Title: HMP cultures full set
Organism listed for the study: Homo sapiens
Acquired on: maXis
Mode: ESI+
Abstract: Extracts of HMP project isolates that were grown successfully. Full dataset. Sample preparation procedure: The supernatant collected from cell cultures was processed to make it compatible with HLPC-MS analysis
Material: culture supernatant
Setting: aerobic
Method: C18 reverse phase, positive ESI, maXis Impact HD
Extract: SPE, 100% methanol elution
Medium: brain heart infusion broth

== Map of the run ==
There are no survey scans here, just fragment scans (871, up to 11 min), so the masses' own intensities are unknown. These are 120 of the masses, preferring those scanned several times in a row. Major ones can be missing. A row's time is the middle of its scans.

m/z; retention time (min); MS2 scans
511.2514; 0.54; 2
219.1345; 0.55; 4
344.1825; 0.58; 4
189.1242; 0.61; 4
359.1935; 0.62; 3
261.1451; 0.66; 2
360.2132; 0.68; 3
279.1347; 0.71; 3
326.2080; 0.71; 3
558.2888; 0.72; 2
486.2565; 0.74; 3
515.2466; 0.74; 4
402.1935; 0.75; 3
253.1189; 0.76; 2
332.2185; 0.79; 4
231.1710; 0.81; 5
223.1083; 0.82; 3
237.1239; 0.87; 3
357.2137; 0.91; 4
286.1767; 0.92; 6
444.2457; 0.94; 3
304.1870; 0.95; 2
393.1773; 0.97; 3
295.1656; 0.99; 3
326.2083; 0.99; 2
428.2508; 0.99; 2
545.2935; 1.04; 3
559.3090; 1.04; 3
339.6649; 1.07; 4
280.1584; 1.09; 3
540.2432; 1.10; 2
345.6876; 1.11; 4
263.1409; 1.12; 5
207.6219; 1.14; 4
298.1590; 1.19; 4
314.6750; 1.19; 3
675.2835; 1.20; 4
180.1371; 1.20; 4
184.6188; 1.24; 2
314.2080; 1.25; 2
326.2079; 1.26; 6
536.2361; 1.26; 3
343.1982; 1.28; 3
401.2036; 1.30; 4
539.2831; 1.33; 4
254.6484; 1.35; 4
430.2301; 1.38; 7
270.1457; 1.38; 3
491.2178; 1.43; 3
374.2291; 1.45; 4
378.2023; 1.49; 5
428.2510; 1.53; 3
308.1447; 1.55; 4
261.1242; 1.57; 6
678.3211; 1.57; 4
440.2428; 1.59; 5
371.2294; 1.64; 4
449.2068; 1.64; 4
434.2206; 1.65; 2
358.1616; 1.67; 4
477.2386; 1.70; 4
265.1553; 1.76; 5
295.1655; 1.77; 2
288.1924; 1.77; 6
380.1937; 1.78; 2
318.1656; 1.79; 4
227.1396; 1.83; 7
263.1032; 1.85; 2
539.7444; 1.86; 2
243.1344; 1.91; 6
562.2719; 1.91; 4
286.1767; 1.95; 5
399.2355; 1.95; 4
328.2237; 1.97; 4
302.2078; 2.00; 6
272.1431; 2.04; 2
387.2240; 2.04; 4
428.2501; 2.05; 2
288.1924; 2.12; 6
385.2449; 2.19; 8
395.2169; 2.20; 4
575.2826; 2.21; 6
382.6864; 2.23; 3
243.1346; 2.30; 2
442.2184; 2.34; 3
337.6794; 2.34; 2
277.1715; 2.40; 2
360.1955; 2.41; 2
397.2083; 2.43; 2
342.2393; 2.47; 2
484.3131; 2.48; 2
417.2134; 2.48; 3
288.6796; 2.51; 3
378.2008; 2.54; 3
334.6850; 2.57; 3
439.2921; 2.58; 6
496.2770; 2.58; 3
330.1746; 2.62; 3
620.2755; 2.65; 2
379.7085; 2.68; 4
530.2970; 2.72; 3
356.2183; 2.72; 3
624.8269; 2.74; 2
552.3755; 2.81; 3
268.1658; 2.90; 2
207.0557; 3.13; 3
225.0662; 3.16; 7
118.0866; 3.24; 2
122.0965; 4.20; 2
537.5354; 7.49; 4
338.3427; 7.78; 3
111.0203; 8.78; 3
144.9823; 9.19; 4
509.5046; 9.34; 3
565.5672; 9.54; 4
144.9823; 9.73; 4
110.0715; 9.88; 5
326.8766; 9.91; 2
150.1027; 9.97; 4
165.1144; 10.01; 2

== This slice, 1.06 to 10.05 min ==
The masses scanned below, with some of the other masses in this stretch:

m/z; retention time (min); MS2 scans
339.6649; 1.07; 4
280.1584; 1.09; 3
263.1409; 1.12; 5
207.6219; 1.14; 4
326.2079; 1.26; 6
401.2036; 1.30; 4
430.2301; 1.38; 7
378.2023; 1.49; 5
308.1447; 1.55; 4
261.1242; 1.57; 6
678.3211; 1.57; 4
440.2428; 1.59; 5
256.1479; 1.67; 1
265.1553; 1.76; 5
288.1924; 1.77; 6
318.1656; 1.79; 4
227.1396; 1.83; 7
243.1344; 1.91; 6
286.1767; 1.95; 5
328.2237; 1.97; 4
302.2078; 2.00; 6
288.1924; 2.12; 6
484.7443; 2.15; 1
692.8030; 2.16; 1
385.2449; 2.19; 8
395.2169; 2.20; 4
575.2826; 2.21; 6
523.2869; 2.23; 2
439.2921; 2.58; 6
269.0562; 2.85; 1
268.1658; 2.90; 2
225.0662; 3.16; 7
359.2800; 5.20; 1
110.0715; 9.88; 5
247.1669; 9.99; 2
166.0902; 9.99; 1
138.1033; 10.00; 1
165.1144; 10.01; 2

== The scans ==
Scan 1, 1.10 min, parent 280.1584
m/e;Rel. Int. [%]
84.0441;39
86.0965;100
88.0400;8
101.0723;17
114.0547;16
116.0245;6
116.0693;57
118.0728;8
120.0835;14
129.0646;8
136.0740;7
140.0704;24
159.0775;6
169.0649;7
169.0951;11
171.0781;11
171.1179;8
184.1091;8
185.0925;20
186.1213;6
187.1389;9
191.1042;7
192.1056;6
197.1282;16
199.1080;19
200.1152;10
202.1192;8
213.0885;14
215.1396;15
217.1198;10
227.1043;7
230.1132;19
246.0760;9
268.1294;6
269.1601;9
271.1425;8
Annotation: Low-mass fragments fit 171.1179 C13H15+, 88.0400 C3H6NO2+, 86.0965 C5H12N+.

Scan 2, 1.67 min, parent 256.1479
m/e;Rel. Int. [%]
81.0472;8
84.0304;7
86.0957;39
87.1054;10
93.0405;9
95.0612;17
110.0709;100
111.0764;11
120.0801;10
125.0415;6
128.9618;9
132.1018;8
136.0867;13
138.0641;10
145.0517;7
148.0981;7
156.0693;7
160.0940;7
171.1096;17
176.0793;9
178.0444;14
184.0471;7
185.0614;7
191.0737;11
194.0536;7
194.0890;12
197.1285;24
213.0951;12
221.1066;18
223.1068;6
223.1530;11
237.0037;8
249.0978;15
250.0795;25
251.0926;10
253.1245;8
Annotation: Low-mass fragments fit 95.0612 C5H7N2+, 86.0957 C5H12N+.

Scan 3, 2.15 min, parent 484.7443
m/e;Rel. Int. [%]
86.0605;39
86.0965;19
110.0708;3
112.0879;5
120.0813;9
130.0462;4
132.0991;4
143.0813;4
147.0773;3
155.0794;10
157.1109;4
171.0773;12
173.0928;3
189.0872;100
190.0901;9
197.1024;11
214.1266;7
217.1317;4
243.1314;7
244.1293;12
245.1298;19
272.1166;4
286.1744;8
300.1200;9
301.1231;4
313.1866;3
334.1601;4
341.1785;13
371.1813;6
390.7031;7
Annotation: Low-mass fragments fit 120.0813 C8H10N+, 86.0965 C5H12N+, 86.0605 C4H8NO+.

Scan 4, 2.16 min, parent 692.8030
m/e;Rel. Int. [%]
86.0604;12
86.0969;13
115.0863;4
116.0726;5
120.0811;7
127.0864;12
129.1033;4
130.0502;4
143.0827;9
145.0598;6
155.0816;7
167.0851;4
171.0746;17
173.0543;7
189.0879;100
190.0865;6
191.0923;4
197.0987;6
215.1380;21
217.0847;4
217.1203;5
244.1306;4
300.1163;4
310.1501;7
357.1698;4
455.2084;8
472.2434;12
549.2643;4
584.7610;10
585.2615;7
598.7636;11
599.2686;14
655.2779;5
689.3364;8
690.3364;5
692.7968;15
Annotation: Low-mass fragments fit 145.0598 C5H9N2O3+, 120.0811 C8H10N+, 86.0969 C5H12N+, 86.0604 C4H8NO+.

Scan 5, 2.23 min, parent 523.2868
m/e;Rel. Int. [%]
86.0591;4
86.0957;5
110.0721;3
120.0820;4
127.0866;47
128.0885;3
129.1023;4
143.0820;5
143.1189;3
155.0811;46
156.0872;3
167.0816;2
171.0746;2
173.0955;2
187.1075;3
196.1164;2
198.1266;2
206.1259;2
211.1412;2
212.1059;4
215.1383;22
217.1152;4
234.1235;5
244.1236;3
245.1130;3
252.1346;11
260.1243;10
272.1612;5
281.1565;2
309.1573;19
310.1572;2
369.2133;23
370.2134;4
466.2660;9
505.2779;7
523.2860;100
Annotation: C24H39N6O7+; most likely C24H38N6O7 as [M+H]+. No structure assigned. Class: Polypeptides.
Peaks: 523.2860: C24H39N6O7+ (precursor); 505.2779: C24H37N6O6+; 466.2660: C22H36N5O6+; 370.2134: C21H28N3O3+; 369.2133: C17H29N4O5+; 281.1565: C8H21N6O5+; 272.1612: C12H22N3O4+; 260.1243: C10H18N3O5+; 252.1346: C12H18N3O3+; 244.1236: C5H18N5O6+; 234.1235: C12H16N3O2+; 215.1383: C10H19N2O3+; 211.1412: C6H19N4O4+; 206.1259: C6H16N5O3+; 198.1266: C14H16N+; 187.1075: C8H15N2O3+; 173.0955: C12H13O+; 167.0816: C8H11N2O2+; 155.0811: C7H11N2O2+; 143.1189: C7H15N2O+; 143.0820: C6H11N2O2+; 129.1023: C6H13N2O+; 127.0866: C6H11N2O+; 120.0820: C8H10N+; 110.0721: C5H8N3+; 86.0957: C5H12N+
Possible structures for C24H38N6O7 [M+H]+ (probability): CC(C)C(NC(=O)C1CCCN1C(=O)CNC(=O)C1CCCN1C(=O)C1CCCN1C(=O)CN)C(=O)O (in silico) (14%); other (86%)

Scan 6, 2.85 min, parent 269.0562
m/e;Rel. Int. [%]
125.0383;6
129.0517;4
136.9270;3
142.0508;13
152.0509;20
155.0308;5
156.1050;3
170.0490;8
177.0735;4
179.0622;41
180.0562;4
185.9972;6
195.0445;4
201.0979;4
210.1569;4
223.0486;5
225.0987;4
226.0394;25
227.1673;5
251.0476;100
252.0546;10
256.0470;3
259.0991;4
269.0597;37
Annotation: Low-mass fragments fit 152.0509 C11H6N+. Formula candidates: C9H12F3N2O2S+ 0.19.

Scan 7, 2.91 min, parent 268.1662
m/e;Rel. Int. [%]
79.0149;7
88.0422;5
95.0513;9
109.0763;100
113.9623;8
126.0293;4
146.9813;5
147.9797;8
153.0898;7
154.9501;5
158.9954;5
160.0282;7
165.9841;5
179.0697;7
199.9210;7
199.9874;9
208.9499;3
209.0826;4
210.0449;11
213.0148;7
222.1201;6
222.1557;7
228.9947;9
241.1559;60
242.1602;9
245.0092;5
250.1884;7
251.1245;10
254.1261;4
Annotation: Losses from the precursor: HCN to 241.1559. Low-mass fragments fit 109.0763 C6H9N2+. Formula candidates: C13H22N3O3+ 0.08.

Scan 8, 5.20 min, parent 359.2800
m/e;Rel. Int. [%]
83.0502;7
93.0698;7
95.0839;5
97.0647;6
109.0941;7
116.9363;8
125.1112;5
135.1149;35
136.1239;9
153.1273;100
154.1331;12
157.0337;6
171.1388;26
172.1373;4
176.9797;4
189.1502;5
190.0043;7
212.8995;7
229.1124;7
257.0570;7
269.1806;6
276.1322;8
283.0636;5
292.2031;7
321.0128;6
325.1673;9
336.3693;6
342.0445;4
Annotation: C20H39O5+; most likely C20H38O5 as [M+H]+. No structure assigned. Class: Fatty Acyls.
Peaks: 189.1502: C10H21O3+; 171.1388: C10H19O2+; 153.1273: C10H17O+; 97.0647: C6H9O+; 93.0698: C7H9+; 83.0502: C5H7O+
Possible structures for C20H38O5 [M+H]+ (probability): 3-(10-hydroxydecanoyloxy)decanoic acid, CCCCCCCC(CC(=O)O)OC(=O)CCCCCCCCCO (38%); other (62%)

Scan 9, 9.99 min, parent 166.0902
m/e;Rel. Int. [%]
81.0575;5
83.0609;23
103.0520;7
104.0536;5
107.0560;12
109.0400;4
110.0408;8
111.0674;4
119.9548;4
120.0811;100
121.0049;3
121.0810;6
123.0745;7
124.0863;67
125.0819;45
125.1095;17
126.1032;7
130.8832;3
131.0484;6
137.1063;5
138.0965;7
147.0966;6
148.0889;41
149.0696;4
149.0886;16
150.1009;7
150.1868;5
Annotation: Tentative composition C6H16NO2S+. This scan alone may not settle the call.

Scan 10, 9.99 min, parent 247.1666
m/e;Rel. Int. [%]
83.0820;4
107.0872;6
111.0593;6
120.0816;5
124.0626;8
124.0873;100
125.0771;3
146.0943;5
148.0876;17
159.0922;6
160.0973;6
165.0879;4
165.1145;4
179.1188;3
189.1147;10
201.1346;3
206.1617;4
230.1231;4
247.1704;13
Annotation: Tentative composition C12H19N6+.
Peaks: 189.1147: C10H13N4+; 165.0879: C6H9N6+; 159.0922: C10H11N2+; 148.0876: C8H10N3+; 124.0873: C6H10N3+; 120.0816: C8H10N+

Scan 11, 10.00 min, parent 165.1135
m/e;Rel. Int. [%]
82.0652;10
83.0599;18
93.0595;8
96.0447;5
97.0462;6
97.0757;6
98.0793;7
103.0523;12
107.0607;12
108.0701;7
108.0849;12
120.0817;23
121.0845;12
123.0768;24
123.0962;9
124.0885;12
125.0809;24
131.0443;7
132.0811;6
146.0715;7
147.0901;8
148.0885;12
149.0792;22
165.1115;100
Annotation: The ion at 83.0599 would be the monomer if this is a proton-bound dimer. Low-mass fragments fit 120.0817 C8H10N+, 97.0757 C5H9N2+, 82.0652 C5H8N+.

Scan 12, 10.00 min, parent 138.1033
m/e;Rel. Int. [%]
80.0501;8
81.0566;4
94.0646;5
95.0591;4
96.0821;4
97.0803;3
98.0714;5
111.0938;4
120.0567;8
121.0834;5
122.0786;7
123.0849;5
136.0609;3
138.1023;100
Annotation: Tentative composition C7H12N3+.

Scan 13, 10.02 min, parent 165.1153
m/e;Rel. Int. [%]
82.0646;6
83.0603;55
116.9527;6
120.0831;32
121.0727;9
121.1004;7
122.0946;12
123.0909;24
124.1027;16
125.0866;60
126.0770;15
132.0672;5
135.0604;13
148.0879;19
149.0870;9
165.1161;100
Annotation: The ion at 83.0603 would be the monomer if this is a proton-bound dimer. Losses from the precursor: NH3 to 148.0879. Low-mass fragments fit 83.0603 C4H7N2+.

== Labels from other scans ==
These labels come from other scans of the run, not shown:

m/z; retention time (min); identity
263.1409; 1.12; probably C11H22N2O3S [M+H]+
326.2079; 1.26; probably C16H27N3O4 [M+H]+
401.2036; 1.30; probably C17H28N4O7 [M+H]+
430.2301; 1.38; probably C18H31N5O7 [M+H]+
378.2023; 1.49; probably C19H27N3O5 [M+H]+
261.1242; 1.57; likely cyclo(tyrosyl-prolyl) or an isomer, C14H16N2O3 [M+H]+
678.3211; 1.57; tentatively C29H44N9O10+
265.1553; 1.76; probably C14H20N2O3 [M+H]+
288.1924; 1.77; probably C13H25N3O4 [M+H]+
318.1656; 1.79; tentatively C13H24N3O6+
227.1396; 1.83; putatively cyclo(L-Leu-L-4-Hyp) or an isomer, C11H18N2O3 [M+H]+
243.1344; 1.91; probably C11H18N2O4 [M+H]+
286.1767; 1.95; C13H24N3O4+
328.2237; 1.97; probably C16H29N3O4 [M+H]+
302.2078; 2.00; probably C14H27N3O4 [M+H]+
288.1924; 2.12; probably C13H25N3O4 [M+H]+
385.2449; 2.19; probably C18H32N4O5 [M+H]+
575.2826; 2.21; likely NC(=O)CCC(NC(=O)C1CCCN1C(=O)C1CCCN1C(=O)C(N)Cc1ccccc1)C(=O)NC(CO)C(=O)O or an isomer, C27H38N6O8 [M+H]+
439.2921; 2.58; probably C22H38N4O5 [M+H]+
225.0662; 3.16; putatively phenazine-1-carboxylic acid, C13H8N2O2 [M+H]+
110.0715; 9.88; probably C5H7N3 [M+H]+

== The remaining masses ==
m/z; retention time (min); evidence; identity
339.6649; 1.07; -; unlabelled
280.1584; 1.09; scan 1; unlabelled
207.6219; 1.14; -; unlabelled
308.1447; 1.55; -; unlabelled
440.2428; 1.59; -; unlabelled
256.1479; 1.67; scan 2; unlabelled
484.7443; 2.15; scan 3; unlabelled
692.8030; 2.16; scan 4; unlabelled
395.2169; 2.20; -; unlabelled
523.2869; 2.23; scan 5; probably C24H38N6O7 [M+H]+
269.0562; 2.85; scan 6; unlabelled
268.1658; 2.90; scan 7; unlabelled
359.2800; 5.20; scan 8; probably C20H38O5 [M+H]+
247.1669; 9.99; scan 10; tentatively C12H19N6+
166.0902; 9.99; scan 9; tentatively C6H16NO2S+
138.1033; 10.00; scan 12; tentatively C7H12N3+
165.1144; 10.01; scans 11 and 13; unlabelled